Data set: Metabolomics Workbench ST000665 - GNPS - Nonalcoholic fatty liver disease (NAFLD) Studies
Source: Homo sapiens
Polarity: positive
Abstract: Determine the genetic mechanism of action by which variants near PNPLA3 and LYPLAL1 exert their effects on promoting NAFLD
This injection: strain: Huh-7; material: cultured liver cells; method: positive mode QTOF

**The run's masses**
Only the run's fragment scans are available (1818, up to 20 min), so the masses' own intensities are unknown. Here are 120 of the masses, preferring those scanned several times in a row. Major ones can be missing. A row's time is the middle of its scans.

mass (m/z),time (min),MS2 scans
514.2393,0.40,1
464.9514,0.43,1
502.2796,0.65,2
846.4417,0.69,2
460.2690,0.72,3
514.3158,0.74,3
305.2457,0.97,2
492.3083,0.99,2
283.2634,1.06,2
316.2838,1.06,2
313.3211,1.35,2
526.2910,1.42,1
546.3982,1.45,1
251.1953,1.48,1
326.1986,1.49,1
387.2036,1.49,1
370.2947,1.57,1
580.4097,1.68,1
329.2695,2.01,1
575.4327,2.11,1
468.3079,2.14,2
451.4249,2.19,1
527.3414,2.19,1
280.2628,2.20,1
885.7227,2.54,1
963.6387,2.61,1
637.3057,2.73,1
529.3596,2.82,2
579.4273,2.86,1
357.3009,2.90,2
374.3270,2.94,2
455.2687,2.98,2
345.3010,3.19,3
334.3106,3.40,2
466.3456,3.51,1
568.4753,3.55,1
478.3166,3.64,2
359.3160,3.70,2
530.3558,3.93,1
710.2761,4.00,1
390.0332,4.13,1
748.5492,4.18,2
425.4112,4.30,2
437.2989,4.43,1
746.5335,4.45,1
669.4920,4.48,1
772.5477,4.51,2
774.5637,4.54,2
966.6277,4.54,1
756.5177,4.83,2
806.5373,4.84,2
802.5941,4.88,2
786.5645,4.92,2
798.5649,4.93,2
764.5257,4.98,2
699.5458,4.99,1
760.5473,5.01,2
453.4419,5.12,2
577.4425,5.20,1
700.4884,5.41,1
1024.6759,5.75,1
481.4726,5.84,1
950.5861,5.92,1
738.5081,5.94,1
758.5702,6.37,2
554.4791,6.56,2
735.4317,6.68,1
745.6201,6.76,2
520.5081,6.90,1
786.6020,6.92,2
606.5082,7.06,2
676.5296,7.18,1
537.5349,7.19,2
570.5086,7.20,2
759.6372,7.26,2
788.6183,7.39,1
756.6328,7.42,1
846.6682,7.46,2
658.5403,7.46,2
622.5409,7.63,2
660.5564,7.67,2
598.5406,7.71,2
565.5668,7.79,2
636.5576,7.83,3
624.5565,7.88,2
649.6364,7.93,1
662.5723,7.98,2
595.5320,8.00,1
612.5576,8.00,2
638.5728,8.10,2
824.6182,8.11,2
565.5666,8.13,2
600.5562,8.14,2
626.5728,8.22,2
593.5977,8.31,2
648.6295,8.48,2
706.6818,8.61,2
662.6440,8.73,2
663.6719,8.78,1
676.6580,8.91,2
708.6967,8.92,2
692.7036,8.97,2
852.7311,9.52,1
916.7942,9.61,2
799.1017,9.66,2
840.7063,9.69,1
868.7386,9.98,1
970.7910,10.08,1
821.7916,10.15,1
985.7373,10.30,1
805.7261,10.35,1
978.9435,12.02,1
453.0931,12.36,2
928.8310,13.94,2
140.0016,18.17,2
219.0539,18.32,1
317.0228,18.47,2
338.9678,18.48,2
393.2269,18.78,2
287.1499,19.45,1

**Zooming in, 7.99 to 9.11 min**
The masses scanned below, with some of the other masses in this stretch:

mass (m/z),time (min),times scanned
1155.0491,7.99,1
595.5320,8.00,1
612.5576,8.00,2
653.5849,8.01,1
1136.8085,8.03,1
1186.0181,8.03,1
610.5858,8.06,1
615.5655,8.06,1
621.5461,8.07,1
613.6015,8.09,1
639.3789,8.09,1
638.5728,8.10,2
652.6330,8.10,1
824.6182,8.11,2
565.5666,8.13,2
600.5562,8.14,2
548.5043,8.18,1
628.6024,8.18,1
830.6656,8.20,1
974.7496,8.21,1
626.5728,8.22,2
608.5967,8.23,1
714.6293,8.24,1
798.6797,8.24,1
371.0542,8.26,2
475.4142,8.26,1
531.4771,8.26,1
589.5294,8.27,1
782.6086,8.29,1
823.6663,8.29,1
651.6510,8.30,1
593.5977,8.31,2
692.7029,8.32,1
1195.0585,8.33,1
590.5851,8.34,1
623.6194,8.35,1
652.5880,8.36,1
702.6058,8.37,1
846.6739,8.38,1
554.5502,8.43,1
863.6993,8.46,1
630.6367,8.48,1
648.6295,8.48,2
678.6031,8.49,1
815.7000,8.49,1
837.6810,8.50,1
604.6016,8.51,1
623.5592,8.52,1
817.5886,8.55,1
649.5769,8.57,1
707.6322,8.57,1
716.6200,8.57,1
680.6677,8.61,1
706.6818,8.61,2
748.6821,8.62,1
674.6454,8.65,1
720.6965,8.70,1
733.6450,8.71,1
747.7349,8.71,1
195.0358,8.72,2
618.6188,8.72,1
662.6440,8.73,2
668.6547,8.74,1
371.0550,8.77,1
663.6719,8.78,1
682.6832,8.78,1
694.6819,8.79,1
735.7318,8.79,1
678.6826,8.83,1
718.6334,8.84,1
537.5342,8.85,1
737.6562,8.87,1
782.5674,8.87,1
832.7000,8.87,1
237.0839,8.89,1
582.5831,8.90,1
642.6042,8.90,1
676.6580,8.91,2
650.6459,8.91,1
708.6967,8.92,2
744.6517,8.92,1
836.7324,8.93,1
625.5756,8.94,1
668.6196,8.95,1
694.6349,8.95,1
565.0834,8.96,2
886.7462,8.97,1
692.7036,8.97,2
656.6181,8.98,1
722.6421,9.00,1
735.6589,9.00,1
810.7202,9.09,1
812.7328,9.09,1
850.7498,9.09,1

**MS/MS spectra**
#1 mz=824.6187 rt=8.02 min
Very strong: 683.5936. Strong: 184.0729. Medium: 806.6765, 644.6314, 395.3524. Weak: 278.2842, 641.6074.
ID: Tentative composition C47H87NO8P+.
Assigned peaks:
  184.0729: C5H15NO4P+
  395.3524: C25H47O3+

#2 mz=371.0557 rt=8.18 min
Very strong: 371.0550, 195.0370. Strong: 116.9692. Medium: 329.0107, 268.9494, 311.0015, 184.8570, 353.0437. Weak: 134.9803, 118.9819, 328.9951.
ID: Reads as metal adduct ion.

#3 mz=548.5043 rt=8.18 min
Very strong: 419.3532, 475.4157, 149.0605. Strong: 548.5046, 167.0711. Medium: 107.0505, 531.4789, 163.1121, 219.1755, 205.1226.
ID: The ion is C35H66NO3+.
Assigned peaks:
  107.0505: C7H7O+
  149.0605: C9H9O2+
  163.1121: C11H15O+
  167.0711: C9H11O3+
  205.1226: C13H17O2+
  219.1755: C15H23O+
  419.3532: C27H47O3+
  475.4157: C31H55O3+ (loss of C4H11N)
  531.4789: C35H63O3+ (loss of NH3)
  548.5046: C35H66NO3+ precursor

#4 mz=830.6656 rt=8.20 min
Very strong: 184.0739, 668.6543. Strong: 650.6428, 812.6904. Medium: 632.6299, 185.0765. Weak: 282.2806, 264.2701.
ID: [M+H]+ of PC 39:1, C47H92NO8P (rule-based lipid annotation).
Assigned peaks:
  184.0739: C5H15NO4P+
  668.6543: C42H86NO4+

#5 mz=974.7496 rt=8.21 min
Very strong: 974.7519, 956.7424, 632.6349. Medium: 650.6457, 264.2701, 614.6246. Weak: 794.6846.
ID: Likely formula C54H103NO13 ([M+H]+, ion C54H104NO13+).
Assigned peaks:
  264.2701: C18H34N+
  614.6246: C42H80NO+
  632.6349: C42H82NO2+
  650.6457: C42H84NO3+
  794.6846: C48H92NO7+
  956.7424: C54H102NO12+ (loss of H2O)
  974.7519: C54H104NO13+ precursor

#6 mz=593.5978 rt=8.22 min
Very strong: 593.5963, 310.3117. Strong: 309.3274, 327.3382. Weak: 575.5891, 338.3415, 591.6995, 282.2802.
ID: [M+H]+ of C38H76N2O2; probably CCCCCCCCCCCCCCCCCC(=O)NCCNC(=O)CCCCCCCCCCCCCCCCC or a near isomer. Likely class: Fatty Acyls.
Assigned peaks:
  309.3274: C20H41N2+
  310.3117: C20H40NO+
  327.3382: C20H43N2O+
  575.5891: C38H75N2O+ (loss of H2O)
  593.5963: C38H77N2O2+ precursor

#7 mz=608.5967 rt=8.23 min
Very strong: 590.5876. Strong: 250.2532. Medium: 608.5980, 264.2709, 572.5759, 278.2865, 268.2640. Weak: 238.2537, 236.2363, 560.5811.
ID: Likely formula C39H77NO3 ([M+H]+, ion C39H78NO3+). Likely class: Sphingolipids.
Assigned peaks:
  238.2537: C16H32N+
  250.2532: C17H32N+
  264.2709: C18H34N+
  268.2640: C17H34NO+
  278.2865: C19H36N+
  572.5759: C39H74NO+ (loss of 2 H2O)
  590.5876: C39H76NO2+ (loss of H2O)
  608.5980: C39H78NO3+ precursor

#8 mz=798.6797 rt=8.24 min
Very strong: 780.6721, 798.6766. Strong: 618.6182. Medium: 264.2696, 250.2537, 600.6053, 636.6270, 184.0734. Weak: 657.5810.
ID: Formula only (level 4): C47H91NO8, [M+H]+.
Assigned peaks:
  250.2537: C17H32N+
  264.2696: C18H34N+
  618.6182: C41H80NO2+
  636.6270: C41H82NO3+
  780.6721: C47H90NO7+ (loss of H2O)
  798.6766: C47H92NO8+ precursor

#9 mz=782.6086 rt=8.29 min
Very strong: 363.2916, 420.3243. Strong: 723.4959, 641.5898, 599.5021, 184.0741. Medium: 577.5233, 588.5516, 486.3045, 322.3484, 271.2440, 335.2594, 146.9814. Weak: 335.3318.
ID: The ion is C45H85NO7P+.
Assigned peaks:
  184.0741: C5H15NO4P+
  271.2440: C20H31+
  322.3484: C22H44N+
  335.2594: C21H35O3+
  335.3318: C23H43O+
  363.2916: C23H39O3+
  420.3243: C22H47NO4P+
  577.5233: C37H69O4+
  599.5021: C39H67O4+
  641.5898: C43H77O3+

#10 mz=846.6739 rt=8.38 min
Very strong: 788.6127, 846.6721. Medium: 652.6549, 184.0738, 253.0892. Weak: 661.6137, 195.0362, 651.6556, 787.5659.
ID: Tentative composition C49H94NNaO6P+. Another ion of the same compound would help confirm this.
Assigned peaks:
  788.6127: C46H86NaO6P+•
  846.6721: C49H94NNaO6P+ precursor

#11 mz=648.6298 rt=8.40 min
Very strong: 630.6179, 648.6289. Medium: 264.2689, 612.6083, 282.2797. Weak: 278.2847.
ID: A weak lead: Cer 42:2;O2, C42H81NO3, [M+H]+.
Assigned peaks:
  264.2689: C18H34N+
  282.2797: C18H36NO+
  612.6083: C42H78NO+ (loss of 2 H2O)
  630.6179: C42H80NO2+ (loss of H2O)
  648.6289: C42H82NO3+ precursor

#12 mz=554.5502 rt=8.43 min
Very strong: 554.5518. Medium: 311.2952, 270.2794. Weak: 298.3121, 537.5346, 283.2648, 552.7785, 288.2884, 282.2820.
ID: Candidate ion formulas, none certain: C35H72NO3+, score 0.82. If right, neutral C35H71NO3, [M+H]+. If C35H72NO3+: fragment formulas: 311.2952 C20H39O2+, 298.3121 C19H40NO+, 283.2648 C18H35O2+, 282.2820 C18H36NO+, 270.2794 C17H36NO+. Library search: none.

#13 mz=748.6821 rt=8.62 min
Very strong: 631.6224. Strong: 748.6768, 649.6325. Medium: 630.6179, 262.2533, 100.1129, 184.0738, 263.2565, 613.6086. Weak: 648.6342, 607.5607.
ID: Tentative composition C47H90NO5+.
Assigned peaks:
  100.1129: C6H14N+
  262.2533: C18H32N+
  630.6179: C42H80NO2+
  631.6224: C46H79+
  648.6342: C42H82NO3+
  649.6325: C46H81O+
  748.6768: C47H90NO5+ precursor

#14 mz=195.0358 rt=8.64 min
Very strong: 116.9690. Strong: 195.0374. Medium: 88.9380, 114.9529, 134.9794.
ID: Reads as inorganic or metal-containing ion.

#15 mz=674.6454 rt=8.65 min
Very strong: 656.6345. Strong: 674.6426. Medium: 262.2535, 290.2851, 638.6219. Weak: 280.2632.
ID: A weak lead: Cer 44:3;O2, C44H83NO3, [M+H]+.
Assigned peaks:
  262.2535: C18H32N+
  290.2851: C20H36N+
  638.6219: C44H80NO+ (loss of 2 H2O)
  656.6345: C44H82NO2+ (loss of H2O)
  674.6426: C44H84NO3+ precursor

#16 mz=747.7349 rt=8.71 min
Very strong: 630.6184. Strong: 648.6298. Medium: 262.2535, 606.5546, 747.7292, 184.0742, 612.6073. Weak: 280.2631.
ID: Candidate ion formulas, none certain: C48H95N2O3+, score 0.72. If right, neutral C48H94N2O3, [M+H]+. If C48H95N2O3+: fragment formulas: 648.6298 C42H82NO3+, 630.6184 C42H80NO2+, 262.2535 C18H32N+. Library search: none.

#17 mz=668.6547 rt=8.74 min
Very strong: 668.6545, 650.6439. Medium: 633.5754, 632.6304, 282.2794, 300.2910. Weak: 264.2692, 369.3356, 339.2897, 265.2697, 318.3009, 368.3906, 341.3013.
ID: A weak lead: Cer 42:0;O3, C42H85NO4, [M+H]+.
Assigned peaks:
  264.2692: C18H34N+
  282.2794: C18H36NO+
  300.2910: C18H38NO2+
  318.3009: C18H40NO3+
  339.2897: C21H39O3+
  369.3356: C23H45O3+
  650.6439: C42H84NO3+ (loss of H2O)
  668.6545: C42H86NO4+ precursor

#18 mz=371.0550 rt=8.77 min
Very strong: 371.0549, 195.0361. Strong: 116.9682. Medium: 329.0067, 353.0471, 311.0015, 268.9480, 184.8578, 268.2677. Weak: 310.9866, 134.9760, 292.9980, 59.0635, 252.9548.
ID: Reads as metal adduct ion.

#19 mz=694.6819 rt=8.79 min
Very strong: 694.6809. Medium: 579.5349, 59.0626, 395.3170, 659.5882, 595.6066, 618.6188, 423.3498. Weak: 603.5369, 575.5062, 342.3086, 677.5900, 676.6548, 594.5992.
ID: Reads as inorganic or metal-containing ion. A better scan would help confirm this.

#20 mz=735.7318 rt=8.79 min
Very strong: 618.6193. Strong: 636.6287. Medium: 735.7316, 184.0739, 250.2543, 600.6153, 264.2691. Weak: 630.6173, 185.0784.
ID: A weak lead: Cer 47:2;O2, C47H91NO3, [M+NH4]+.
Assigned peaks:
  250.2543: C17H32N+
  264.2691: C18H34N+
  618.6193: C41H80NO2+
  636.6287: C41H82NO3+ (loss of C6H13N)
  735.7316: C47H95N2O3+ precursor

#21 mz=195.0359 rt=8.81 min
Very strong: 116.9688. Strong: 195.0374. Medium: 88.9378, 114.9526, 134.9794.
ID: Reads as inorganic or metal-containing ion.

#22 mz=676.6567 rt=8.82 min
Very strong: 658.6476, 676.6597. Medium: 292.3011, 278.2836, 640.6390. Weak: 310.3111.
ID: A weak lead: Cer 44:2;O2, C44H85NO3, [M+H]+.
Assigned peaks:
  278.2836: C19H36N+
  292.3011: C20H38N+
  640.6390: C44H82NO+ (loss of 2 H2O)
  658.6476: C44H84NO2+ (loss of H2O)
  676.6597: C44H86NO3+ precursor

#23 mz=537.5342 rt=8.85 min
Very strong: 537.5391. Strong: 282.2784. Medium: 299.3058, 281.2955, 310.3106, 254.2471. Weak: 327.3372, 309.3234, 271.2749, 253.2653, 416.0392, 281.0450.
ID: Tentatively N-[2-(hexadecanoylamino)ethyl]hexadecanamide, CCCCCCCCCCCCCCCC(=O)NCCNC(=O)CCCCCCCCCCCCCCC or a related isomer (C34H68N2O2, [M+H]+).
Assigned peaks:
  253.2653: C16H33N2+
  254.2471: C16H32NO+
  271.2749: C16H35N2O+
  281.2955: C18H37N2+
  282.2784: C18H36NO+
  299.3058: C18H39N2O+
  310.3106: C20H40NO+
  327.3372: C20H43N2O+
  537.5391: C34H69N2O2+ precursor

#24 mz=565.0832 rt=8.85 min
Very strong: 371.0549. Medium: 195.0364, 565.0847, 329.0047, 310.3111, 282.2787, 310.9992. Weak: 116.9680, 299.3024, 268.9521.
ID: Candidate ion formulas, none certain: C16H27N2O16P2+, score 0.15. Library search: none.

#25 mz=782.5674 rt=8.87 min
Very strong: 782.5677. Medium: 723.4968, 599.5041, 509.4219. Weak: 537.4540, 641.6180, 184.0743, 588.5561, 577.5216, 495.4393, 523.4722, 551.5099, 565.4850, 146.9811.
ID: Tentative composition C42H82NNaO8P+.
Assigned peaks:
  146.9811: C2H5NaO4P+
  588.5561: C35H74NO5+
  723.4968: C39H73NaO8P+ (loss of C3H9N)
  782.5677: C42H82NNaO8P+ precursor

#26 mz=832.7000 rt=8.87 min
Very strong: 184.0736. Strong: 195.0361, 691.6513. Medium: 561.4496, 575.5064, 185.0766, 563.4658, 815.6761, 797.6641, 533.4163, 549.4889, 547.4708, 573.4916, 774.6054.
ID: Neutral losses: NH3 to 815.6761, H2O + NH3 to 797.6641. No confident formula. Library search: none.

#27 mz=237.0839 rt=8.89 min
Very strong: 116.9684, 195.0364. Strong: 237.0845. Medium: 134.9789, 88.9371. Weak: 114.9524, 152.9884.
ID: Reads as inorganic or metal-containing ion.

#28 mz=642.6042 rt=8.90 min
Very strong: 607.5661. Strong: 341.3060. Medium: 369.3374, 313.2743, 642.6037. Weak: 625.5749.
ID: Level 3: DG 36:0 | C39H76O5 | [M+NH4]+. Sum composition; the individual chains are not resolved.
Assigned peaks:
  313.2743: C19H37O3+
  341.3060: C21H41O3+
  369.3374: C23H45O3+
  607.5661: C39H75O4+ (loss of H2O + NH3)
  625.5749: C39H77O5+ (loss of NH3)
  642.6037: C39H80NO5+ precursor

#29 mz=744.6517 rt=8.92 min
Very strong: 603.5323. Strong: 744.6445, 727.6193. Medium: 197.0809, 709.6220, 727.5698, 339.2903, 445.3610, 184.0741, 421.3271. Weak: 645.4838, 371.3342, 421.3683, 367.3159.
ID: Likely formula C47H82O5 ([M+NH4]+, ion C47H86NO5+).
Assigned peaks:
  197.0809: C10H13O4+
  339.2903: C21H39O3+
  371.3342: C26H43O+
  603.5323: C39H71O4+
  744.6445: C47H86NO5+ precursor

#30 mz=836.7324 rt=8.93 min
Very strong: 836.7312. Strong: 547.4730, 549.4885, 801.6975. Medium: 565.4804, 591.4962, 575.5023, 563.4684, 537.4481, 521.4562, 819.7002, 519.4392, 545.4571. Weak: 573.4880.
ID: Tentative composition C51H98NO7+.
Assigned peaks:
  519.4392: C33H59O4+
  521.4562: C33H61O4+
  547.4730: C35H63O4+
  549.4885: C35H65O4+
  563.4684: C35H63O5+
  575.5023: C37H67O4+
  591.4962: C37H67O5+
  801.6975: C51H93O6+ (loss of H2O + NH3)
  836.7312: C51H98NO7+ precursor

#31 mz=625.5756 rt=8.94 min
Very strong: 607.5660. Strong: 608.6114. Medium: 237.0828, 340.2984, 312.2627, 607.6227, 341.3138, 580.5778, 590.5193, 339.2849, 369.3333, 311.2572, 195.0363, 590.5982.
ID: Elutes with scan 28, and together they fit one molecule, C39H76O5, as [M+NH4]+ there and [M+H]+ here. So this ion is probably C39H77O5+.
Assigned peaks:
  311.2572: C19H35O3+
  607.5660: C39H75O4+ (loss of H2O)

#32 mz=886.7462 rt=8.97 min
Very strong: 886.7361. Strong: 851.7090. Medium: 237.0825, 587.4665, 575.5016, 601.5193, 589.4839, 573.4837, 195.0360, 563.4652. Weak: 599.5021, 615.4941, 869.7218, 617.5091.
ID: Tentative composition C55H100NO7+.
Assigned peaks:
  563.4652: C35H63O5+
  575.5016: C37H67O4+
  587.4665: C37H63O5+
  589.4839: C37H65O5+
  599.5021: C39H67O4+
  601.5193: C39H69O4+
  851.7090: C55H95O6+ (loss of H2O + NH3)
  869.7218: C55H97O7+ (loss of NH3)

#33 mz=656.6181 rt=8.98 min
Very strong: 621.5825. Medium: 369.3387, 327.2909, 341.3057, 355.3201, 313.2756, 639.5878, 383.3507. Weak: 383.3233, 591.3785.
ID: Lipid: DG 37:0 (C40H78O5, [M+NH4]+).
Assigned peaks:
  313.2756: C19H37O3+
  327.2909: C20H39O3+
  341.3057: C21H41O3+
  355.3201: C22H43O3+
  369.3387: C23H45O3+
  383.3507: C24H47O3+
  621.5825: C40H77O4+ (loss of H2O + NH3)

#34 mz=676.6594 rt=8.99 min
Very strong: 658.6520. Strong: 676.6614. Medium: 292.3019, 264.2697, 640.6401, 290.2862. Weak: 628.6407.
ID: A weak lead: Cer 44:2;O2, C44H85NO3, [M+H]+.
Assigned peaks:
  264.2697: C18H34N+
  290.2862: C20H36N+
  292.3019: C20H38N+
  640.6401: C44H82NO+ (loss of 2 H2O)
  658.6520: C44H84NO2+ (loss of H2O)
  676.6614: C44H86NO3+ precursor

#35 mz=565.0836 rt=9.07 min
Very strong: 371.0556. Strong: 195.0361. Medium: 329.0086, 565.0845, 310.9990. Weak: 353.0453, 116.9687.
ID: Candidate ion formulas, none certain: C16H27N2O16P2+, score 0.16. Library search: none.

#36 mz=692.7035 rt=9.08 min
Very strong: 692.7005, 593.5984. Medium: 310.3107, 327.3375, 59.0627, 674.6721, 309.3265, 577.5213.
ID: Candidate ion formulas, none certain: C44H90N3O2+, score 0.09. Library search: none.

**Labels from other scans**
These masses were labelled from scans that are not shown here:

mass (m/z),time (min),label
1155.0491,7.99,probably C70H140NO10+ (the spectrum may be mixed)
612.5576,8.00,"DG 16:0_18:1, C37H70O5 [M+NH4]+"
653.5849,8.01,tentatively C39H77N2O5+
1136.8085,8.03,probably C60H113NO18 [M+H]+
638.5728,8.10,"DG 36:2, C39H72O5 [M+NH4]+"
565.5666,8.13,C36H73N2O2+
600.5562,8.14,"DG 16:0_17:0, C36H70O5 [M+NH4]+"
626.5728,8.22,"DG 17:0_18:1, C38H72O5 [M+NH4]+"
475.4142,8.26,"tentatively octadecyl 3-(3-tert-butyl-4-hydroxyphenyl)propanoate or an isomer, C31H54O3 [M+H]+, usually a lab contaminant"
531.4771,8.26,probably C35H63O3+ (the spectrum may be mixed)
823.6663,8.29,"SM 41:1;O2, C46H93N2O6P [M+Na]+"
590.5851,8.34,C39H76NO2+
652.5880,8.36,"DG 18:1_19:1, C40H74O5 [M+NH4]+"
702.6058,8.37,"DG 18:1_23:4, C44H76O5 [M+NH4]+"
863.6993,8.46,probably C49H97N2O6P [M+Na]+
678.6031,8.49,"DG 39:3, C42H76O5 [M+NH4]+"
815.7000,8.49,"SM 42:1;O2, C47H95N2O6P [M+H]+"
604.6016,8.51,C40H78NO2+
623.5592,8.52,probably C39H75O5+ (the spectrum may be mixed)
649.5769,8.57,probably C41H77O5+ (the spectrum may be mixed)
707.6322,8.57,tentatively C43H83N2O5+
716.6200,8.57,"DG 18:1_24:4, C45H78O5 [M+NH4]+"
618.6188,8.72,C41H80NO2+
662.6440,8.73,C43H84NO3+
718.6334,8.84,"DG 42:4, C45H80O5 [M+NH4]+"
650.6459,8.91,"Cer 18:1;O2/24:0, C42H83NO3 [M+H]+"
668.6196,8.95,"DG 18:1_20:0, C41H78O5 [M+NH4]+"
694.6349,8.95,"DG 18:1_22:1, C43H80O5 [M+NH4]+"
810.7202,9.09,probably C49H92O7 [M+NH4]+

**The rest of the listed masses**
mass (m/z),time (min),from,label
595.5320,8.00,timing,probably [M+H]+ of the molecule that gives 612.5576 (DG 16:0_18:1)
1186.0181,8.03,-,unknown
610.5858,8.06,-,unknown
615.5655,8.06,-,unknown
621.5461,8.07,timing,probably [M+H]+ of the molecule that gives 638.5728 (DG 36:2)
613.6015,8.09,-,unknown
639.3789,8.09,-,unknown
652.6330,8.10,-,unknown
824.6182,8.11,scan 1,tentatively C47H87NO8P+
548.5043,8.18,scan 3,C35H66NO3+
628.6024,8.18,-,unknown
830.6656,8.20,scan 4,"PC 39:1, C47H92NO8P [M+H]+"
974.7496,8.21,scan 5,probably C54H103NO13 [M+H]+
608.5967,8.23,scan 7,probably C39H77NO3 [M+H]+
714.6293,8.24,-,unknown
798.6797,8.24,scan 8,probably C47H91NO8 [M+H]+
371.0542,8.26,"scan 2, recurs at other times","probably a metal adduct ion (perhaps background, or a peak's tail)"
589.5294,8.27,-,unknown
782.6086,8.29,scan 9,C45H85NO7P+
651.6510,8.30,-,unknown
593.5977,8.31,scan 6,"likely CCCCCCCCCCCCCCCCCC(=O)NCCNC(=O)CCCCCCCCCCCCCCCCC or an isomer, C38H76N2O2 [M+H]+, usually a lab contaminant"
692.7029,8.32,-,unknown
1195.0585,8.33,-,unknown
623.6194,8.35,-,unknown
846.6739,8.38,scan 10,tentatively C49H94NNaO6P+
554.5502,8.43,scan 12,unknown
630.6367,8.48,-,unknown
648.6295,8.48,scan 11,"tentatively Cer 42:2;O2, C42H81NO3 [M+H]+"
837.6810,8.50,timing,probably [M+Na]+ of the molecule that gives 815.7000 (SM 42:1;O2)
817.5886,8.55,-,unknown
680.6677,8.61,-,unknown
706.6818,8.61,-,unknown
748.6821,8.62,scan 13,tentatively C47H90NO5+
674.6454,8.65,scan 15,"tentatively Cer 44:3;O2, C44H83NO3 [M+H]+"
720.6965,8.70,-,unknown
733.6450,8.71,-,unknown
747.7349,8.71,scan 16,unknown
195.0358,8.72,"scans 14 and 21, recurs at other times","probably an inorganic or metal-containing ion (perhaps background, or a peak's tail)"
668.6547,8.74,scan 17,"tentatively Cer 42:0;O3, C42H85NO4 [M+H]+"
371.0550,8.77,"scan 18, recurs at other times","probably a metal adduct ion (perhaps background, or a peak's tail)"
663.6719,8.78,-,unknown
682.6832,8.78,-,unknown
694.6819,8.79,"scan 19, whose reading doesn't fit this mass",unknown
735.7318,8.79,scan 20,"tentatively Cer 47:2;O2, C47H91NO3 [M+NH4]+"
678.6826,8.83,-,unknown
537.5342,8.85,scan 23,"tentatively N-[2-(hexadecanoylamino)ethyl]hexadecanamide or an isomer, C34H68N2O2 [M+H]+, usually a lab contaminant"
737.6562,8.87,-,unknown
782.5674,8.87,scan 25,tentatively C42H82NNaO8P+
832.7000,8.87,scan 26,unknown
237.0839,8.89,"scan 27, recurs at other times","probably an inorganic or metal-containing ion (perhaps background, or a peak's tail)"
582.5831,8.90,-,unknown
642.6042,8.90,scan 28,"DG 36:0, C39H76O5 [M+NH4]+"
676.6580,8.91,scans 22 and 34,"tentatively Cer 44:2;O2, C44H85NO3 [M+H]+"
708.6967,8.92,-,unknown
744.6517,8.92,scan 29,probably C47H82O5 [M+NH4]+
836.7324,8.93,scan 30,tentatively C51H98NO7+
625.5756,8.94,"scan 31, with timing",probably [M+H]+ of the molecule that gives 642.6042 (DG 36:0)
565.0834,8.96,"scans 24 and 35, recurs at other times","unknown (perhaps background, or a peak's tail)"
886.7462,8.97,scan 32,tentatively C55H100NO7+
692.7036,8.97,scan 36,unknown
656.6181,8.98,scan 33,"DG 37:0, C40H78O5 [M+NH4]+"
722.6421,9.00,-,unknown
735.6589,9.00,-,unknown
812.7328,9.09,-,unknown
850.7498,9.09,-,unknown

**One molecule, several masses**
- At 8.00 min, 2 masses probably come from one molecule, DG 16:0_18:1 (C37H70O5): 612.5576 [M+NH4]+ and 595.5320 [M+H]+.
- At 8.10 min, 2 masses probably come from one molecule, DG 36:2 (C39H72O5): 638.5728 [M+NH4]+ and 621.5461 [M+H]+.
- At 8.49 min, 2 masses probably come from one molecule, SM 42:1;O2 (C47H95N2O6P): 815.7000 [M+H]+ and 837.6810 [M+Na]+.
- At 8.90 min, 2 masses probably come from one molecule, DG 36:0 (C39H76O5): 642.6042 [M+NH4]+ and 625.5756 [M+H]+.